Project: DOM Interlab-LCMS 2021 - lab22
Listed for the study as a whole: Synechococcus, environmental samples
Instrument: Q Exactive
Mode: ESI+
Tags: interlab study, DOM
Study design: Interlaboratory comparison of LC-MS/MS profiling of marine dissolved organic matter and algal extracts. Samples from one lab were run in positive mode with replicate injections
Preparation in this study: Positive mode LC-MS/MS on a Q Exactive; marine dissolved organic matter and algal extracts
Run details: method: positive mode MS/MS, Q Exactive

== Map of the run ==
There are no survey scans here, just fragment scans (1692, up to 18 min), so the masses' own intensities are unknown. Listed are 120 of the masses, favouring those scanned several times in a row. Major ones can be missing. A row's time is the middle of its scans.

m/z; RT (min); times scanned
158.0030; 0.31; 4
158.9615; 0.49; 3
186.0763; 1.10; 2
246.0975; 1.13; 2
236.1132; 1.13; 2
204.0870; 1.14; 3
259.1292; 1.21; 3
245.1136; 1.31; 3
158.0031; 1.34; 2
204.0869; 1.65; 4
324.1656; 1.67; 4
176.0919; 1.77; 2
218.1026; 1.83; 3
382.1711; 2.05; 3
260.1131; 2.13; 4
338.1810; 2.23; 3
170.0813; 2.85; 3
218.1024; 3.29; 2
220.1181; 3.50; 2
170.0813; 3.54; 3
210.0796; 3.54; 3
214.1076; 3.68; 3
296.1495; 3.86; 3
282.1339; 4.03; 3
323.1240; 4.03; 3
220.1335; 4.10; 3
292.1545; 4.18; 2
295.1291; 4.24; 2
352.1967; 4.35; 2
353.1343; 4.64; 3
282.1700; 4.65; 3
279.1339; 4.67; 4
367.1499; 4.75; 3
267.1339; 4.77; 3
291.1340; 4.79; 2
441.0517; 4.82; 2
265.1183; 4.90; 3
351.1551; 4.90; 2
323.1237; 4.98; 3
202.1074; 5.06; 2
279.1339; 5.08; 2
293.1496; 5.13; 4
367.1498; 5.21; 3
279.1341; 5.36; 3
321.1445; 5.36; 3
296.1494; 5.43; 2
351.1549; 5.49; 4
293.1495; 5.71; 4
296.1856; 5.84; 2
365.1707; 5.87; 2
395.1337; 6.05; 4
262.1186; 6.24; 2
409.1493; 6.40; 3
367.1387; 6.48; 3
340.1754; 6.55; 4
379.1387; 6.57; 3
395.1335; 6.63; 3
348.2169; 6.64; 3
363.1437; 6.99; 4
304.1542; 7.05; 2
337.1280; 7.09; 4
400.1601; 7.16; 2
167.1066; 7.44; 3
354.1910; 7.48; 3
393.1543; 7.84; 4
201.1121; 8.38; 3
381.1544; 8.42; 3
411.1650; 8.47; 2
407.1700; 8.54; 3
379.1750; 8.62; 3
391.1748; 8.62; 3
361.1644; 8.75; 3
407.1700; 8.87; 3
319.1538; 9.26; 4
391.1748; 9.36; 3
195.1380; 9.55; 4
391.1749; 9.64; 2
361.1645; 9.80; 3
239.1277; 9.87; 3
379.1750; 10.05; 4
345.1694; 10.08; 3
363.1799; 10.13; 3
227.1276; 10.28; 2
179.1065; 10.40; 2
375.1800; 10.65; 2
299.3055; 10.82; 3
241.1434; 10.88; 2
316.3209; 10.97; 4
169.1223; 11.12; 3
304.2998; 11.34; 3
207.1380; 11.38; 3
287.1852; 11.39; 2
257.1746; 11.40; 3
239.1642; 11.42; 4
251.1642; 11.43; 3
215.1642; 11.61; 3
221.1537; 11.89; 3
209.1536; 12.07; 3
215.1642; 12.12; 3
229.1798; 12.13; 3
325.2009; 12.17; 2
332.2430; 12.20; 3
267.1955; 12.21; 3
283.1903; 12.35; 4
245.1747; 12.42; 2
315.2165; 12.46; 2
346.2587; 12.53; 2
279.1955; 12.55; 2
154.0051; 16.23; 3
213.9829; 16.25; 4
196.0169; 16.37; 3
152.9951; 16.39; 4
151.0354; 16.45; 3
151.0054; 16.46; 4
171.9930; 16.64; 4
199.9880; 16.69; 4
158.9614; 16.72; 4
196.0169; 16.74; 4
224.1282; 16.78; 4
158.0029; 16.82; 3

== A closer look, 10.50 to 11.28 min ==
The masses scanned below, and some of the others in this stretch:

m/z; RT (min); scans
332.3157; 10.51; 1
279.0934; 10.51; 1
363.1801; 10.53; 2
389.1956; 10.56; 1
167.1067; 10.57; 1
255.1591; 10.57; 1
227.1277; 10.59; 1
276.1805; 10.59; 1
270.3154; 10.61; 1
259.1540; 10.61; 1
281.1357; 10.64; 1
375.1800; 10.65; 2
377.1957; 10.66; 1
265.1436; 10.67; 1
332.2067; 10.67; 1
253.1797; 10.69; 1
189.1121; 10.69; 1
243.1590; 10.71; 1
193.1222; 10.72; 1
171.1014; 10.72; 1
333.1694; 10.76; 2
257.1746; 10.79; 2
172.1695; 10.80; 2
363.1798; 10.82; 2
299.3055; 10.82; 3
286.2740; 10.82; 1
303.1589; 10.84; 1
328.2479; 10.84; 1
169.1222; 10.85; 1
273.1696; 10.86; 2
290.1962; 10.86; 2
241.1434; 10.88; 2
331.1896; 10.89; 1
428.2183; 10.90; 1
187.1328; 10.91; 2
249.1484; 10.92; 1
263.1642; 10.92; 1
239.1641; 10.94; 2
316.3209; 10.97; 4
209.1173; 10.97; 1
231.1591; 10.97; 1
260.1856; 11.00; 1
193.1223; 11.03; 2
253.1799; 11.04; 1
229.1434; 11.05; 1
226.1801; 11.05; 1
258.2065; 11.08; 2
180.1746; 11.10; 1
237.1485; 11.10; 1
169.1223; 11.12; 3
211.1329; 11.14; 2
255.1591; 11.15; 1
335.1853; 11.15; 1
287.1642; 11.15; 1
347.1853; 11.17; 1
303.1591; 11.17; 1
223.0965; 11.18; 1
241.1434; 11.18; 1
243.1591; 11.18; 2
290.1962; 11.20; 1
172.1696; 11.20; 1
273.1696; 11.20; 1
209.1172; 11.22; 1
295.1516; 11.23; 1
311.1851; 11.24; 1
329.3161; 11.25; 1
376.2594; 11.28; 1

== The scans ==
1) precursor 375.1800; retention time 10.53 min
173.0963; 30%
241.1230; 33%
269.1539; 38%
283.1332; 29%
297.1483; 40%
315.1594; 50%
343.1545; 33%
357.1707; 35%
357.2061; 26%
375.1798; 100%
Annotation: The ion is C21H27O6+.
Peak formulas, by exact mass: 173.0963 C12H13O+ | 241.1230 C16H17O2+ | 269.1539 C18H21O2+ | 283.1332 C18H19O3+ | 297.1483 C19H21O3+ | 315.1594 C19H23O4+ | 343.1545 C20H23O5+ | 357.1707 C21H25O5+ | 375.1798 precursor

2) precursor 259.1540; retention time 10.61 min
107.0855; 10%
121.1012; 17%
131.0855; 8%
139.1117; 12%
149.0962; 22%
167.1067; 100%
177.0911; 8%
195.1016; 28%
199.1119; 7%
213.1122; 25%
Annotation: Tentatively dimethyl 4-oxoundecanedioate, COC(=O)CCCCCCC(=O)CCC(=O)OC or a related isomer (C13H22O5, [M+H]+).
Peak formulas, by exact mass: 107.0855 C8H11+ | 121.1012 C9H13+ | 131.0855 C10H11+ | 139.1117 C9H15O+ | 149.0962 C10H13O+ | 167.1067 C10H15O2+ | 177.0911 C11H13O2+ | 195.1016 C11H15O3+ | 213.1122 C11H17O4+
Candidates for C13H22O5 [M+H]+, with the chance of each: 0.14 dimethyl 4-oxoundecanedioate, COC(=O)CCCCCCC(=O)CCC(=O)OC | 0.86 not listed

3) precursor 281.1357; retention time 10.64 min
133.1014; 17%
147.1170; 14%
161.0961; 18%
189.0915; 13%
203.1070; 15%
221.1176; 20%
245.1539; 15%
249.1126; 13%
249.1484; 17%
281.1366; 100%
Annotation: Appears at about the same time as scan 2, and together they fit one molecule, C13H22O5, as [M+H]+ there and [M+Na]+ here. So this ion is probably C13H22NaO5+.
Peak formulas, by exact mass: 133.1014 C10H13+ | 147.1170 C11H15+ | 161.0961 C11H13O+ | 189.0915 C12H13O2+ | 203.1070 C13H15O2+ | 221.1176 C13H17O3+ | 281.1366 precursor

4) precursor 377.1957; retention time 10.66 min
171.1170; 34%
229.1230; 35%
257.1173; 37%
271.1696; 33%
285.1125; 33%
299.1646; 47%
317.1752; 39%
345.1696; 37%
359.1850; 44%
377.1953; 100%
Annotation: C21H29O6+; most likely C21H28O6 as [M+H]+. No structure assigned.
Peak formulas, by exact mass: 171.1170 C13H15+ | 229.1230 C15H17O2+ | 257.1173 C16H17O3+ | 271.1696 C18H23O2+ | 299.1646 C19H23O3+ | 317.1752 C19H25O4+ | 345.1696 C20H25O5+ | 359.1850 C21H27O5+ | 377.1953 precursor
Candidates for C21H28O6 [M+H]+, with the chance of each: 0.13 picrasin B, COC1=C(C)C2CC(=O)OC3CC4C(C)CC(O)C(=O)C4(C)C(C1=O)C32C | 0.87 not listed

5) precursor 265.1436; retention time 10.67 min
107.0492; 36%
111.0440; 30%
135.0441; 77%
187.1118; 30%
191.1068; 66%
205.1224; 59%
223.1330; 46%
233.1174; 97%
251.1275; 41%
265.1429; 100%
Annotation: The ion is C15H21O4+.
Peak formulas, by exact mass: 107.0492 C7H7O+ | 111.0440 C6H7O2+ | 135.0441 C8H7O2+ | 187.1118 C13H15O+ | 191.1068 C12H15O2+ | 205.1224 C13H17O2+ | 223.1330 C13H19O3+ | 233.1174 C14H17O3+ | 251.1275 C14H19O4+ | 265.1429 precursor

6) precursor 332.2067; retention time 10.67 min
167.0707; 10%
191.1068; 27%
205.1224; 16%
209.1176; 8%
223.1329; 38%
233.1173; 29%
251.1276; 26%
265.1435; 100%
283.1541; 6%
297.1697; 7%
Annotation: C16H30NO6+; most likely C16H26O6 as [M+NH4]+. No structure assigned.
Peak formulas, by exact mass: 167.0707 C9H11O3+ | 205.1224 C13H17O2+ | 223.1329 C13H19O3+ | 233.1173 C14H17O3+ | 251.1276 C14H19O4+ | 265.1435 C15H21O4+ | 283.1541 C15H23O5+ | 297.1697 C16H25O5+

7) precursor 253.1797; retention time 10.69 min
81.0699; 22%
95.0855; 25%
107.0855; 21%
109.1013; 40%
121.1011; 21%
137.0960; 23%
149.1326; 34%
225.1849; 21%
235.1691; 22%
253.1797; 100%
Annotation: The ion is C15H25O3+.
Peak formulas, by exact mass: 81.0699 C6H9+ | 95.0855 C7H11+ | 107.0855 C8H11+ | 109.1013 C8H13+ | 121.1011 C9H13+ | 137.0960 C9H13O+ | 149.1326 C11H17+ | 225.1849 C14H25O2+ | 235.1691 C15H23O2+ | 253.1797 precursor

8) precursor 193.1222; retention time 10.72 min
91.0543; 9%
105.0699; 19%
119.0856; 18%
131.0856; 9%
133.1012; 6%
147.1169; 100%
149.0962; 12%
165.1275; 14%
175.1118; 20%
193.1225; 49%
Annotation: The ion is C12H17O2+.
Peak formulas, by exact mass: 91.0543 C7H7+ | 105.0699 C8H9+ | 119.0856 C9H11+ | 131.0856 C10H11+ | 133.1012 C10H13+ | 147.1169 C11H15+ | 149.0962 C10H13O+ | 165.1275 C11H17O+ | 175.1118 C12H15O+ | 193.1225 precursor

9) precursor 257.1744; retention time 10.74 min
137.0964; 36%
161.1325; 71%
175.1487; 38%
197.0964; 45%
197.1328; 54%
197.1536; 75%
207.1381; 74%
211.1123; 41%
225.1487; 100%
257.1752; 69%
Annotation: C14H25O4+; most likely C14H24O4 as [M+H]+. No structure assigned.
Peak formulas, by exact mass: 137.0964 C9H13O+ | 161.1325 C12H17+ | 175.1487 C13H19+ | 197.1536 C12H21O2+ | 207.1381 C13H19O2+ | 225.1487 C13H21O3+ | 257.1752 precursor

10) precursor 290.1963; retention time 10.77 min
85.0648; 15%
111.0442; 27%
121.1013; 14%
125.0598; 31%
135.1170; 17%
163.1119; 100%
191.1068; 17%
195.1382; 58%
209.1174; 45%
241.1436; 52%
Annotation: The ion is C14H28NO5+.
Peak formulas, by exact mass: 85.0648 C5H9O+ | 111.0442 C6H7O2+ | 121.1013 C9H13+ | 125.0598 C7H9O2+ | 135.1170 C10H15+ | 163.1119 C11H15O+ | 191.1068 C12H15O2+ | 195.1382 C12H19O2+ | 209.1174 C12H17O3+ | 241.1436 C13H21O4+

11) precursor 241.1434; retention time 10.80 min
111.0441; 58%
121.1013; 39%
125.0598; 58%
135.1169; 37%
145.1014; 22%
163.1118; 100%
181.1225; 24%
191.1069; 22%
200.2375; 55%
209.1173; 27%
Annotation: The ion is C13H21O4+.
Peak formulas, by exact mass: 111.0441 C6H7O2+ | 121.1013 C9H13+ | 125.0598 C7H9O2+ | 135.1169 C10H15+ | 145.1014 C11H13+ | 163.1118 C11H15O+ | 181.1225 C11H17O2+ | 191.1069 C12H15O2+ | 209.1173 C12H17O3+

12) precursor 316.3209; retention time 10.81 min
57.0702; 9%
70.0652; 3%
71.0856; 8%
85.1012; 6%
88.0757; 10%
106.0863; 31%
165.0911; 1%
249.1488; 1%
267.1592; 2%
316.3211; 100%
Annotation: The ion is C19H42NO2+.
Peak formulas, by exact mass: 57.0702 C4H9+ | 71.0856 C5H11+ | 85.1012 C6H13+ | 316.3211 precursor

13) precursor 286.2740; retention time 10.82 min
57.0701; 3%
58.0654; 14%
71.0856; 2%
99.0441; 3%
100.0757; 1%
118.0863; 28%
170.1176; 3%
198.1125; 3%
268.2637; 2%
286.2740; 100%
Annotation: The ion is C17H36NO2+.
Peak formulas, by exact mass: 57.0701 C4H9+ | 58.0654 C3H8N+ | 71.0856 C5H11+ | 99.0441 C5H7O2+ | 100.0757 C5H10NO+ | 118.0863 C5H12NO2+ | 268.2637 C17H34NO+ | 286.2740 precursor
Candidates for C17H36NO2 [M]+, with the chance of each: 0.43 2-carboxyethyl-dodecyl-dimethylazanium, CCCCCCCCCCCC[N+](C)(C)CCC(=O)O | 0.57 not listed

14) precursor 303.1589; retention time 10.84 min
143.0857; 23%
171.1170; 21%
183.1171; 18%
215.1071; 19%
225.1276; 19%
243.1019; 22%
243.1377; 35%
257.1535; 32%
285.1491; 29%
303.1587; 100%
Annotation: The ion is C18H23O4+.
Peak formulas, by exact mass: 143.0857 C11H11+ | 171.1170 C13H15+ | 183.1171 C14H15+ | 215.1071 C14H15O2+ | 225.1276 C16H17O+ | 243.1019 C15H15O3+ | 243.1377 C16H19O2+ | 257.1535 C17H21O2+ | 285.1491 C18H21O3+ | 303.1587 precursor

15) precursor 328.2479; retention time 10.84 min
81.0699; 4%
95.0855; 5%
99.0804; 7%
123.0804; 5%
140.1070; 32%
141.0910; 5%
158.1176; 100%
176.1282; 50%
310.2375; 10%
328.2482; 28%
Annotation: [M+H]+ of C18H33NO4; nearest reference CC(C)CC1NC(=O)CCCCCCCC(C)OC(=O)CC1O, or a close isomer.
Peak formulas, by exact mass: 123.0804 C8H11O+ | 140.1070 C8H14NO+ | 158.1176 C8H16NO2+ | 176.1282 C8H18NO3+ | 310.2375 C18H32NO3+ | 328.2482 precursor

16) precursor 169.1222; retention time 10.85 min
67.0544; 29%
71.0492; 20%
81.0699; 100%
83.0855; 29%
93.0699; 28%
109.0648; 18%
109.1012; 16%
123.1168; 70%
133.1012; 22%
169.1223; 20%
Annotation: The ion is C10H17O2+.
Peak formulas, by exact mass: 67.0544 C5H7+ | 71.0492 C4H7O+ | 81.0699 C6H9+ | 83.0855 C6H11+ | 93.0699 C7H9+ | 109.0648 C7H9O+ | 109.1012 C8H13+ | 123.1168 C9H15+ | 133.1012 C10H13+ | 169.1223 precursor

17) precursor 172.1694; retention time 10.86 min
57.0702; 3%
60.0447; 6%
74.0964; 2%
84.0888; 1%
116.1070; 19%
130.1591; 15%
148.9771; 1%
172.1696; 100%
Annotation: The ion is C10H22NO+.
Peak formulas, by exact mass: 57.0702 C4H9+ | 60.0447 C2H6NO+ | 74.0964 C4H12N+ | 116.1070 C6H14NO+ | 130.1591 C8H20N+ | 172.1696 precursor

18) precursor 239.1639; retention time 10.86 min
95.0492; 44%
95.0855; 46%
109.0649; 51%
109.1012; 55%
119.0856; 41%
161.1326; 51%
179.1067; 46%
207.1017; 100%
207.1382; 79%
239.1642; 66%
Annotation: C14H23O3+; most likely C14H22O3 as [M+H]+. No structure assigned.
Peak formulas, by exact mass: 95.0492 C6H7O+ | 95.0855 C7H11+ | 109.0649 C7H9O+ | 109.1012 C8H13+ | 119.0856 C9H11+ | 161.1326 C12H17+ | 179.1067 C11H15O2+ | 207.1382 C13H19O2+ | 239.1642 precursor

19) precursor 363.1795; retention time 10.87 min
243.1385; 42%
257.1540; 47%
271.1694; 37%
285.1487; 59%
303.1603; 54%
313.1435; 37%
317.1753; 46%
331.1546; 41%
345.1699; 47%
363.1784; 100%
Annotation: The ion is C20H27O6+.
Peak formulas, by exact mass: 243.1385 C16H19O2+ | 257.1540 C17H21O2+ | 271.1694 C18H23O2+ | 285.1487 C18H21O3+ | 313.1435 C19H21O4+ | 317.1753 C19H25O4+ | 331.1546 C19H23O5+ | 345.1699 C20H25O5+ | 363.1784 precursor

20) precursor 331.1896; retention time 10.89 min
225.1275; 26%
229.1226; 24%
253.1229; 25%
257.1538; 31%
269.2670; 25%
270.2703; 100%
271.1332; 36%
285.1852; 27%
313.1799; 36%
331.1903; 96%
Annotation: Ion formula probably C20H27O4+.
Peak formulas, by exact mass: 225.1275 C16H17O+ | 229.1226 C15H17O2+ | 253.1229 C17H17O2+ | 257.1538 C17H21O2+ | 271.1332 C17H19O3+ | 285.1852 C19H25O2+ | 313.1799 C20H25O3+ | 331.1903 precursor

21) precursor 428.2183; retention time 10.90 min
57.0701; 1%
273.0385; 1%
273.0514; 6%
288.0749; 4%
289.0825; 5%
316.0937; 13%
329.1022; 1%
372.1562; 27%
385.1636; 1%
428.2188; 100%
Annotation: Precursor loses C4H8 to 372.1562. Ranked ion formulas (unconfirmed): C23H30N3O5+, score 0.86; C24H34N3S2+, score 0.13. The first would be C23H29N3O5 as [M+H]+. Assuming C23H30N3O5+: assigned ions: 372.1562 C19H22N3O5+, 316.0937 C15H14N3O5+, 289.0825 C14H13N2O5+, 273.0514 C13H9N2O5+.

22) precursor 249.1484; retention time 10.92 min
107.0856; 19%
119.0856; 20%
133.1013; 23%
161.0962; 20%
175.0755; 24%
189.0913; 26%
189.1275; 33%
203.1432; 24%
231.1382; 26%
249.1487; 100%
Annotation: C15H21O3+; most likely C15H20O3 as [M+H]+. No structure assigned.
Peak formulas, by exact mass: 107.0856 C8H11+ | 119.0856 C9H11+ | 133.1013 C10H13+ | 161.0962 C11H13O+ | 175.0755 C11H11O2+ | 189.0913 C12H13O2+ | 189.1275 C13H17O+ | 203.1432 C14H19O+ | 231.1382 C15H19O2+ | 249.1487 precursor

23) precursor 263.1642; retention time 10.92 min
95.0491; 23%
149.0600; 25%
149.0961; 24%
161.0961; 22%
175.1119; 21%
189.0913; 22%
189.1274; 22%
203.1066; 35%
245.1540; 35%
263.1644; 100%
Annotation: The ion is C16H23O3+.
Peak formulas, by exact mass: 95.0491 C6H7O+ | 149.0600 C9H9O2+ | 149.0961 C10H13O+ | 161.0961 C11H13O+ | 175.1119 C12H15O+ | 189.0913 C12H13O2+ | 189.1274 C13H17O+ | 203.1066 C13H15O2+ | 245.1540 C16H21O2+ | 263.1644 precursor

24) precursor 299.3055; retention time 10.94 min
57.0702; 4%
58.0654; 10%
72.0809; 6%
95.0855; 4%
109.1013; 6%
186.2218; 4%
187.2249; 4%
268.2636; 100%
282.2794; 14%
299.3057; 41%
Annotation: Tentatively N-[3-(methylamino)propyl]tetradecanamide, CCCCCCCCCCCCCC(=O)NCCCNC or a related isomer (C18H38N2O, [M+H]+).
Peak formulas, by exact mass: 58.0654 C3H8N+ | 72.0809 C4H10N+ | 109.1013 C8H13+ | 186.2218 C12H28N+ | 268.2636 C17H34NO+ | 282.2794 C18H36NO+ | 299.3057 precursor

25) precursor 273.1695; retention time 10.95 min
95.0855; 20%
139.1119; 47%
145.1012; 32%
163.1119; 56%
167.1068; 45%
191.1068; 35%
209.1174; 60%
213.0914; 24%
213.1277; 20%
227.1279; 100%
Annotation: C14H25O5+; most likely C14H24O5 as [M+H]+. No structure assigned.
Peak formulas, by exact mass: 95.0855 C7H11+ | 139.1119 C9H15O+ | 145.1012 C11H13+ | 163.1119 C11H15O+ | 167.1068 C10H15O2+ | 191.1068 C12H15O2+ | 209.1174 C12H17O3+ | 227.1279 C12H19O4+

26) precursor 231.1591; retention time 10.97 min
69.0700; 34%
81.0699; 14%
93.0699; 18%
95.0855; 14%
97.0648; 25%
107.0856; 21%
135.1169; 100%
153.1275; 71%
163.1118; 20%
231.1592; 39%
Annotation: Tentatively 11-methoxy-11-oxoundecanoic acid, COC(=O)CCCCCCCCCC(=O)O or a related isomer (C12H22O4, [M+H]+).
Peak formulas, by exact mass: 69.0700 C5H9+ | 81.0699 C6H9+ | 93.0699 C7H9+ | 95.0855 C7H11+ | 97.0648 C6H9O+ | 107.0856 C8H11+ | 135.1169 C10H15+ | 153.1275 C10H17O+ | 163.1118 C11H15O+ | 231.1592 precursor
Candidates for C12H22O4 [M+H]+, with the chance of each: 0.11 11-methoxy-11-oxoundecanoic acid, COC(=O)CCCCCCCCCC(=O)O | 0.11 Dodecanedioic acid, O=C(O)CCCCCCCCCCC(=O)O | 0.78 not listed

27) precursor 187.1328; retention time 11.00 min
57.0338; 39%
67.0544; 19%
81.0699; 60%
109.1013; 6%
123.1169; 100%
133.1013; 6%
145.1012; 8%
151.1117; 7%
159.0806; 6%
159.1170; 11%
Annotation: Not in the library, but it fragments like 3-hydroxy-8-undecenoic acid (CCC=CCCCCC(O)CC(=O)O) offset by -14.0157 = -CH2. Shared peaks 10, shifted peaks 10. So [M+H]+ of C10H18O3. The formula is firmer than the structure.
Peak formulas, by exact mass: 57.0338 C3H5O+ | 67.0544 C5H7+ | 81.0699 C6H9+ | 109.1013 C8H13+ | 123.1169 C9H15+ | 133.1013 C10H13+ | 151.1117 C10H15O+

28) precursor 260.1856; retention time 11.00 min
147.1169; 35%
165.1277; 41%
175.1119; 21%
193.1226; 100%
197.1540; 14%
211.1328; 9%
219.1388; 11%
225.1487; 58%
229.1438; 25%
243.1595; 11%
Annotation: The ion is C13H26NO4+.
Peak formulas, by exact mass: 147.1169 C11H15+ | 165.1277 C11H17O+ | 175.1119 C12H15O+ | 193.1226 C12H17O2+ | 197.1540 C12H21O2+ | 211.1328 C12H19O3+ | 225.1487 C13H21O3+ | 229.1438 C12H21O4+ | 243.1595 C13H23O4+

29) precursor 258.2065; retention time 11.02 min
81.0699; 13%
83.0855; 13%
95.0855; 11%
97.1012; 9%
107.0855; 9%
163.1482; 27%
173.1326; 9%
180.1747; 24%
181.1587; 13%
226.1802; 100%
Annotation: C14H28NO3+; most likely C14H27NO3 as [M+H]+. No structure assigned. Class: Fatty Acyls.
Peak formulas, by exact mass: 81.0699 C6H9+ | 83.0855 C6H11+ | 95.0855 C7H11+ | 97.1012 C7H13+ | 107.0855 C8H11+ | 163.1482 C12H19+ | 173.1326 C13H17+ | 180.1747 C12H22N+ | 181.1587 C12H21O+ | 226.1802 C13H24NO2+
Candidates for C14H27NO3 [M+H]+, with the chance of each: 0.09 COC(=O)CCCCCCCCCCCC(N)=O (in silico) | 0.03 14-amino-14-oxotetradecanoic acid, NC(=O)CCCCCCCCCCCCC(=O)O (in silico) | 0.88 not listed

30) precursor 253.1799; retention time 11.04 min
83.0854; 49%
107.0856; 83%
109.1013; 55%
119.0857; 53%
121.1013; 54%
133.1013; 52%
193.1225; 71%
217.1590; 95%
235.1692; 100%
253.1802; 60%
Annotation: C15H25O3+; most likely C15H24O3 as [M+H]+. No structure assigned.
Peak formulas, by exact mass: 83.0854 C6H11+ | 107.0856 C8H11+ | 109.1013 C8H13+ | 119.0857 C9H11+ | 121.1013 C9H13+ | 133.1013 C10H13+ | 193.1225 C12H17O2+ | 217.1590 C15H21O+ | 235.1692 C15H23O2+ | 253.1802 precursor

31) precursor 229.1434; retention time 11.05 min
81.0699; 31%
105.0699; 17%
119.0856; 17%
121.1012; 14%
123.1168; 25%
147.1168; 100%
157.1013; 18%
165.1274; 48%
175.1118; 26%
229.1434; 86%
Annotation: C12H20O4, seen as [M+H]+: FA 12:2;O2.
Peak formulas, by exact mass: 81.0699 C6H9+ | 105.0699 C8H9+ | 119.0856 C9H11+ | 121.1012 C9H13+ | 123.1168 C9H15+ | 147.1168 C11H15+ | 157.1013 C12H13+ | 165.1274 C11H17O+ | 175.1118 C12H15O+ | 229.1434 precursor

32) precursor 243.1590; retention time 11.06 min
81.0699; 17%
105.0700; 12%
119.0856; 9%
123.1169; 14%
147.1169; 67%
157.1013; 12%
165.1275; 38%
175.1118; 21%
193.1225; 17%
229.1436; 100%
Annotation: Tentatively the lipid FA 12:2;O2 methyl ester (C13H22O4, [M+H]+).
Peak formulas, by exact mass: 81.0699 C6H9+ | 105.0700 C8H9+ | 119.0856 C9H11+ | 123.1169 C9H15+ | 147.1169 C11H15+ | 157.1013 C12H13+ | 165.1275 C11H17O+ | 175.1118 C12H15O+ | 193.1225 C12H17O2+ | 229.1436 C12H21O4+

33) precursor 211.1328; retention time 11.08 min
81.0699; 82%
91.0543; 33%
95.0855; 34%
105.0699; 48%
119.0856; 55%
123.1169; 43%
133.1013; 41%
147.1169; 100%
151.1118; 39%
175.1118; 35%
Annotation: Tentatively the lipid FA 12:2;O2 (C12H20O4, [M+H-H2O]+).
Peak formulas, by exact mass: 81.0699 C6H9+ | 91.0543 C7H7+ | 95.0855 C7H11+ | 105.0699 C8H9+ | 119.0856 C9H11+ | 123.1169 C9H15+ | 133.1013 C10H13+ | 147.1169 C11H15+ | 151.1118 C10H15O+ | 175.1118 C12H15O+

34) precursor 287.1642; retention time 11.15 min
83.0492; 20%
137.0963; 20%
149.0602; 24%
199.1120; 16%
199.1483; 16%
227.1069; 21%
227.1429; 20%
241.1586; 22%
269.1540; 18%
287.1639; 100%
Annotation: The ion is C18H23O3+.
Peak formulas, by exact mass: 83.0492 C5H7O+ | 137.0963 C9H13O+ | 149.0602 C9H9O2+ | 199.1120 C14H15O+ | 199.1483 C15H19+ | 227.1069 C15H15O2+ | 227.1429 C16H19O+ | 241.1586 C17H21O+ | 269.1540 C18H21O2+ | 287.1639 precursor

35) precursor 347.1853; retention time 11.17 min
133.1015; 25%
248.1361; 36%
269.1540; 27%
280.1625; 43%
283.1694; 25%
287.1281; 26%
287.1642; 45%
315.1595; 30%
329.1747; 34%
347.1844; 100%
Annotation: The ion is C20H27O5+.
Peak formulas, by exact mass: 133.1015 C10H13+ | 269.1540 C18H21O2+ | 283.1694 C19H23O2+ | 287.1281 C17H19O4+ | 287.1642 C18H23O3+ | 315.1595 C19H23O4+ | 329.1747 C20H25O4+ | 347.1844 precursor

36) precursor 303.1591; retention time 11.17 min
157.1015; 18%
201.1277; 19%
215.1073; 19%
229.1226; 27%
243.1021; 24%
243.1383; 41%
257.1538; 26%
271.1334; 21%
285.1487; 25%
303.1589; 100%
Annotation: The ion is C18H23O4+.
Peak formulas, by exact mass: 157.1015 C12H13+ | 201.1277 C14H17O+ | 215.1073 C14H15O2+ | 229.1226 C15H17O2+ | 243.1021 C15H15O3+ | 243.1383 C16H19O2+ | 257.1538 C17H21O2+ | 271.1334 C17H19O3+ | 285.1487 C18H21O3+ | 303.1589 precursor

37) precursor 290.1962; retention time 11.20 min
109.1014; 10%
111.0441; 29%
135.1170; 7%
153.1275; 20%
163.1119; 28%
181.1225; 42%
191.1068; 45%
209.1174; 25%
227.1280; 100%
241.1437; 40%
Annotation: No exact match. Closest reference: 4-Oxododecanedioic acid, O=C(O)CCCCCCCC(=O)CCC(=O)O ([M+NH4]+ 262.1649), shifted by +28.0313 (+C2H4). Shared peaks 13, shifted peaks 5. Formula C14H24O5, [M+NH4]+. The scaffold is a hypothesis.
Peak formulas, by exact mass: 109.1014 C8H13+ | 111.0441 C6H7O2+ | 135.1170 C10H15+ | 153.1275 C10H17O+ | 163.1119 C11H15O+ | 181.1225 C11H17O2+ | 191.1068 C12H15O2+ | 209.1174 C12H17O3+ | 227.1280 C12H19O4+

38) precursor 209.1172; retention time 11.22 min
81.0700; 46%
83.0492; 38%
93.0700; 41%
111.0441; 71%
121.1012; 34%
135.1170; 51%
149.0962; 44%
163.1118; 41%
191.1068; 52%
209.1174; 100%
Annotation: The ion is C12H17O3+.
Peak formulas, by exact mass: 81.0700 C6H9+ | 83.0492 C5H7O+ | 93.0700 C7H9+ | 111.0441 C6H7O2+ | 121.1012 C9H13+ | 135.1170 C10H15+ | 149.0962 C10H13O+ | 163.1118 C11H15O+ | 191.1068 C12H15O2+ | 209.1174 precursor

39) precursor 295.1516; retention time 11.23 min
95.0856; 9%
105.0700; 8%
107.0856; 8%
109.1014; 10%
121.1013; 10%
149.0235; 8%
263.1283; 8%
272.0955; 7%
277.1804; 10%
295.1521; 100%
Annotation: Comes out with scan 37, and the two masses fit one molecule, C14H24O5, as [M+NH4]+ there and [M+Na]+ here. That would make the ion C14H24NaO5+.
Peak formulas, by exact mass: 95.0856 C7H11+ | 105.0700 C8H9+ | 107.0856 C8H11+ | 109.1014 C8H13+ | 121.1013 C9H13+ | 295.1521 precursor

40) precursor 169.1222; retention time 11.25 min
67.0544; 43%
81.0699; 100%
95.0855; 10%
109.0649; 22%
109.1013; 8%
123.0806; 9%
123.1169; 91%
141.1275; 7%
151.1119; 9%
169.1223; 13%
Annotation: The ion is C10H17O2+.
Peak formulas, by exact mass: 67.0544 C5H7+ | 81.0699 C6H9+ | 95.0855 C7H11+ | 109.0649 C7H9O+ | 109.1013 C8H13+ | 123.0806 C8H11O+ | 123.1169 C9H15+ | 141.1275 C9H17O+ | 151.1119 C10H15O+ | 169.1223 precursor

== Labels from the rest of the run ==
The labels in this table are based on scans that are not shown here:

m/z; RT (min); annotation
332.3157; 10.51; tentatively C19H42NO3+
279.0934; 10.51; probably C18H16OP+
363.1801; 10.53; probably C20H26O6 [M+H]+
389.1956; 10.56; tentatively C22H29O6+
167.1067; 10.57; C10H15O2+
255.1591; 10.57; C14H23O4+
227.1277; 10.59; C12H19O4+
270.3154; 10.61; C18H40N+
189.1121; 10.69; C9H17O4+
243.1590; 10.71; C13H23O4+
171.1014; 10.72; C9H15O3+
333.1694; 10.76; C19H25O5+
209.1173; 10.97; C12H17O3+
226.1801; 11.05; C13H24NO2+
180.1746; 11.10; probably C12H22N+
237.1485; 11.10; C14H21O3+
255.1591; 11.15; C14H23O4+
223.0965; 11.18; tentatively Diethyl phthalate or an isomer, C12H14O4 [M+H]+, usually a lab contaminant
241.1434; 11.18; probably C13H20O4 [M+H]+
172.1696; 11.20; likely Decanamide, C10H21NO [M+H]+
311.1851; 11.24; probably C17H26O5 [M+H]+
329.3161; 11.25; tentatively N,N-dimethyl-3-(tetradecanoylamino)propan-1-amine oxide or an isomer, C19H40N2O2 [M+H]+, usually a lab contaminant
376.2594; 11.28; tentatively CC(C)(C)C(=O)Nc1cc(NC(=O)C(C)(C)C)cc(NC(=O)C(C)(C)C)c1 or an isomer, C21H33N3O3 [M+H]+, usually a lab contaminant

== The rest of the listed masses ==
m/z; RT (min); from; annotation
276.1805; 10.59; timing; probably [M+NH4]+ of the molecule that gives 259.1540 (tentatively dimethyl 4-oxoundecanedioate or an isomer)
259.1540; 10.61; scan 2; tentatively dimethyl 4-oxoundecanedioate or an isomer, C13H22O5 [M+H]+
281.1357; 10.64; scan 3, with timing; probably [M+Na]+ of the molecule that gives 259.1540 (tentatively dimethyl 4-oxoundecanedioate or an isomer)
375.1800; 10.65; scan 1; C21H27O6+
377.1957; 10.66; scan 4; probably C21H28O6 [M+H]+
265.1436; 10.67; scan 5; C15H21O4+
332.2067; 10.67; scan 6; probably C16H26O6 [M+NH4]+
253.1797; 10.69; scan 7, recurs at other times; C15H25O3+ (perhaps background, or a peak's tail)
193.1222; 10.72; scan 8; C12H17O2+
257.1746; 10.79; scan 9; probably C14H24O4 [M+H]+
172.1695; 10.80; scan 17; C10H22NO+
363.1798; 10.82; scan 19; C20H27O6+
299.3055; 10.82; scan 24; tentatively N-[3-(methylamino)propyl]tetradecanamide or an isomer, C18H38N2O [M+H]+, usually a lab contaminant
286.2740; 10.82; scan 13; C17H36NO2+
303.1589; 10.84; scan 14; C18H23O4+
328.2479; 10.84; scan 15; tentatively CC(C)CC1NC(=O)CCCCCCCC(C)OC(=O)CC1O or an isomer, C18H33NO4 [M+H]+
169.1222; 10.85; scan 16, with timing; probably [M+H-H2O]+ of the molecule that gives 187.1328 (C10H18O3)
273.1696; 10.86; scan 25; probably C14H24O5 [M+H]+
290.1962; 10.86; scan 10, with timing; probably [M+NH4]+ of the molecule that gives 273.1696 (C14H24O5)
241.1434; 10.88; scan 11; C13H21O4+
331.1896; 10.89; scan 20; tentatively C20H27O4+
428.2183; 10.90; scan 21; unassigned
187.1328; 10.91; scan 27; probably C10H18O3 [M+H]+
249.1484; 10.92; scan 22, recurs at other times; probably C15H20O3 [M+H]+ (perhaps background, or a peak's tail)
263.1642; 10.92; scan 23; C16H23O3+
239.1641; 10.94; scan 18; probably C14H22O3 [M+H]+
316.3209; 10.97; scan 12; C19H42NO2+
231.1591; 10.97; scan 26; tentatively 11-methoxy-11-oxoundecanoic acid or an isomer, C12H22O4 [M+H]+
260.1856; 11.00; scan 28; C13H26NO4+
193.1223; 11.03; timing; probably [M+H-2H2O]+ of the molecule that gives 229.1434 (putatively FA 12:2;O2)
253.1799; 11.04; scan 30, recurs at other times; probably C15H24O3 [M+H]+ (perhaps background, or a peak's tail)
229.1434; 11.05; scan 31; putatively FA 12:2;O2, C12H20O4 [M+H]+
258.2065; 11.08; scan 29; probably C14H27NO3 [M+H]+
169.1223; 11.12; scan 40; C10H17O2+
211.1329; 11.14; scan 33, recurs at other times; tentatively FA 12:2;O2, C12H20O4 [M+H-H2O]+ (perhaps background, or a peak's tail)
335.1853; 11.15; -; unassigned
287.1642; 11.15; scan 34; C18H23O3+
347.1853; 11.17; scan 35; C20H27O5+
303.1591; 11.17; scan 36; C18H23O4+
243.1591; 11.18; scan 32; tentatively FA 12:2;O2 methyl ester, C13H22O4 [M+H]+
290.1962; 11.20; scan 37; probably C14H24O5 [M+NH4]+
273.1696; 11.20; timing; probably [M+H]+ of the molecule that gives 290.1962 (C14H24O5)
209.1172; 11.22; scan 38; C12H17O3+
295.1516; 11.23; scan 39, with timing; probably [M+Na]+ of the molecule that gives 290.1962 (C14H24O5)

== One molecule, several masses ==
- At 10.61 min, 3 masses probably come from one molecule, tentatively dimethyl 4-oxoundecanedioate or an isomer (C13H22O5): 259.1540 [M+H]+, 281.1357 [M+Na]+ and 276.1805 [M+NH4]+.
- At 10.86 min, 2 masses probably come from one molecule, C14H24O5: 273.1696 [M+H]+ and 290.1962 [M+NH4]+.
- At 10.91 min, 2 masses probably come from one molecule, C10H18O3: 187.1328 [M+H]+ and 169.1222 [M+H-H2O]+.
- At 11.05 min, 2 masses probably come from one molecule, putatively FA 12:2;O2 (C12H20O4): 229.1434 [M+H]+ and 193.1223 [M+H-2H2O]+.
- At 11.20 min, 3 masses probably come from one molecule, C14H24O5: 290.1962 [M+NH4]+, 273.1696 [M+H]+ and 295.1516 [M+Na]+.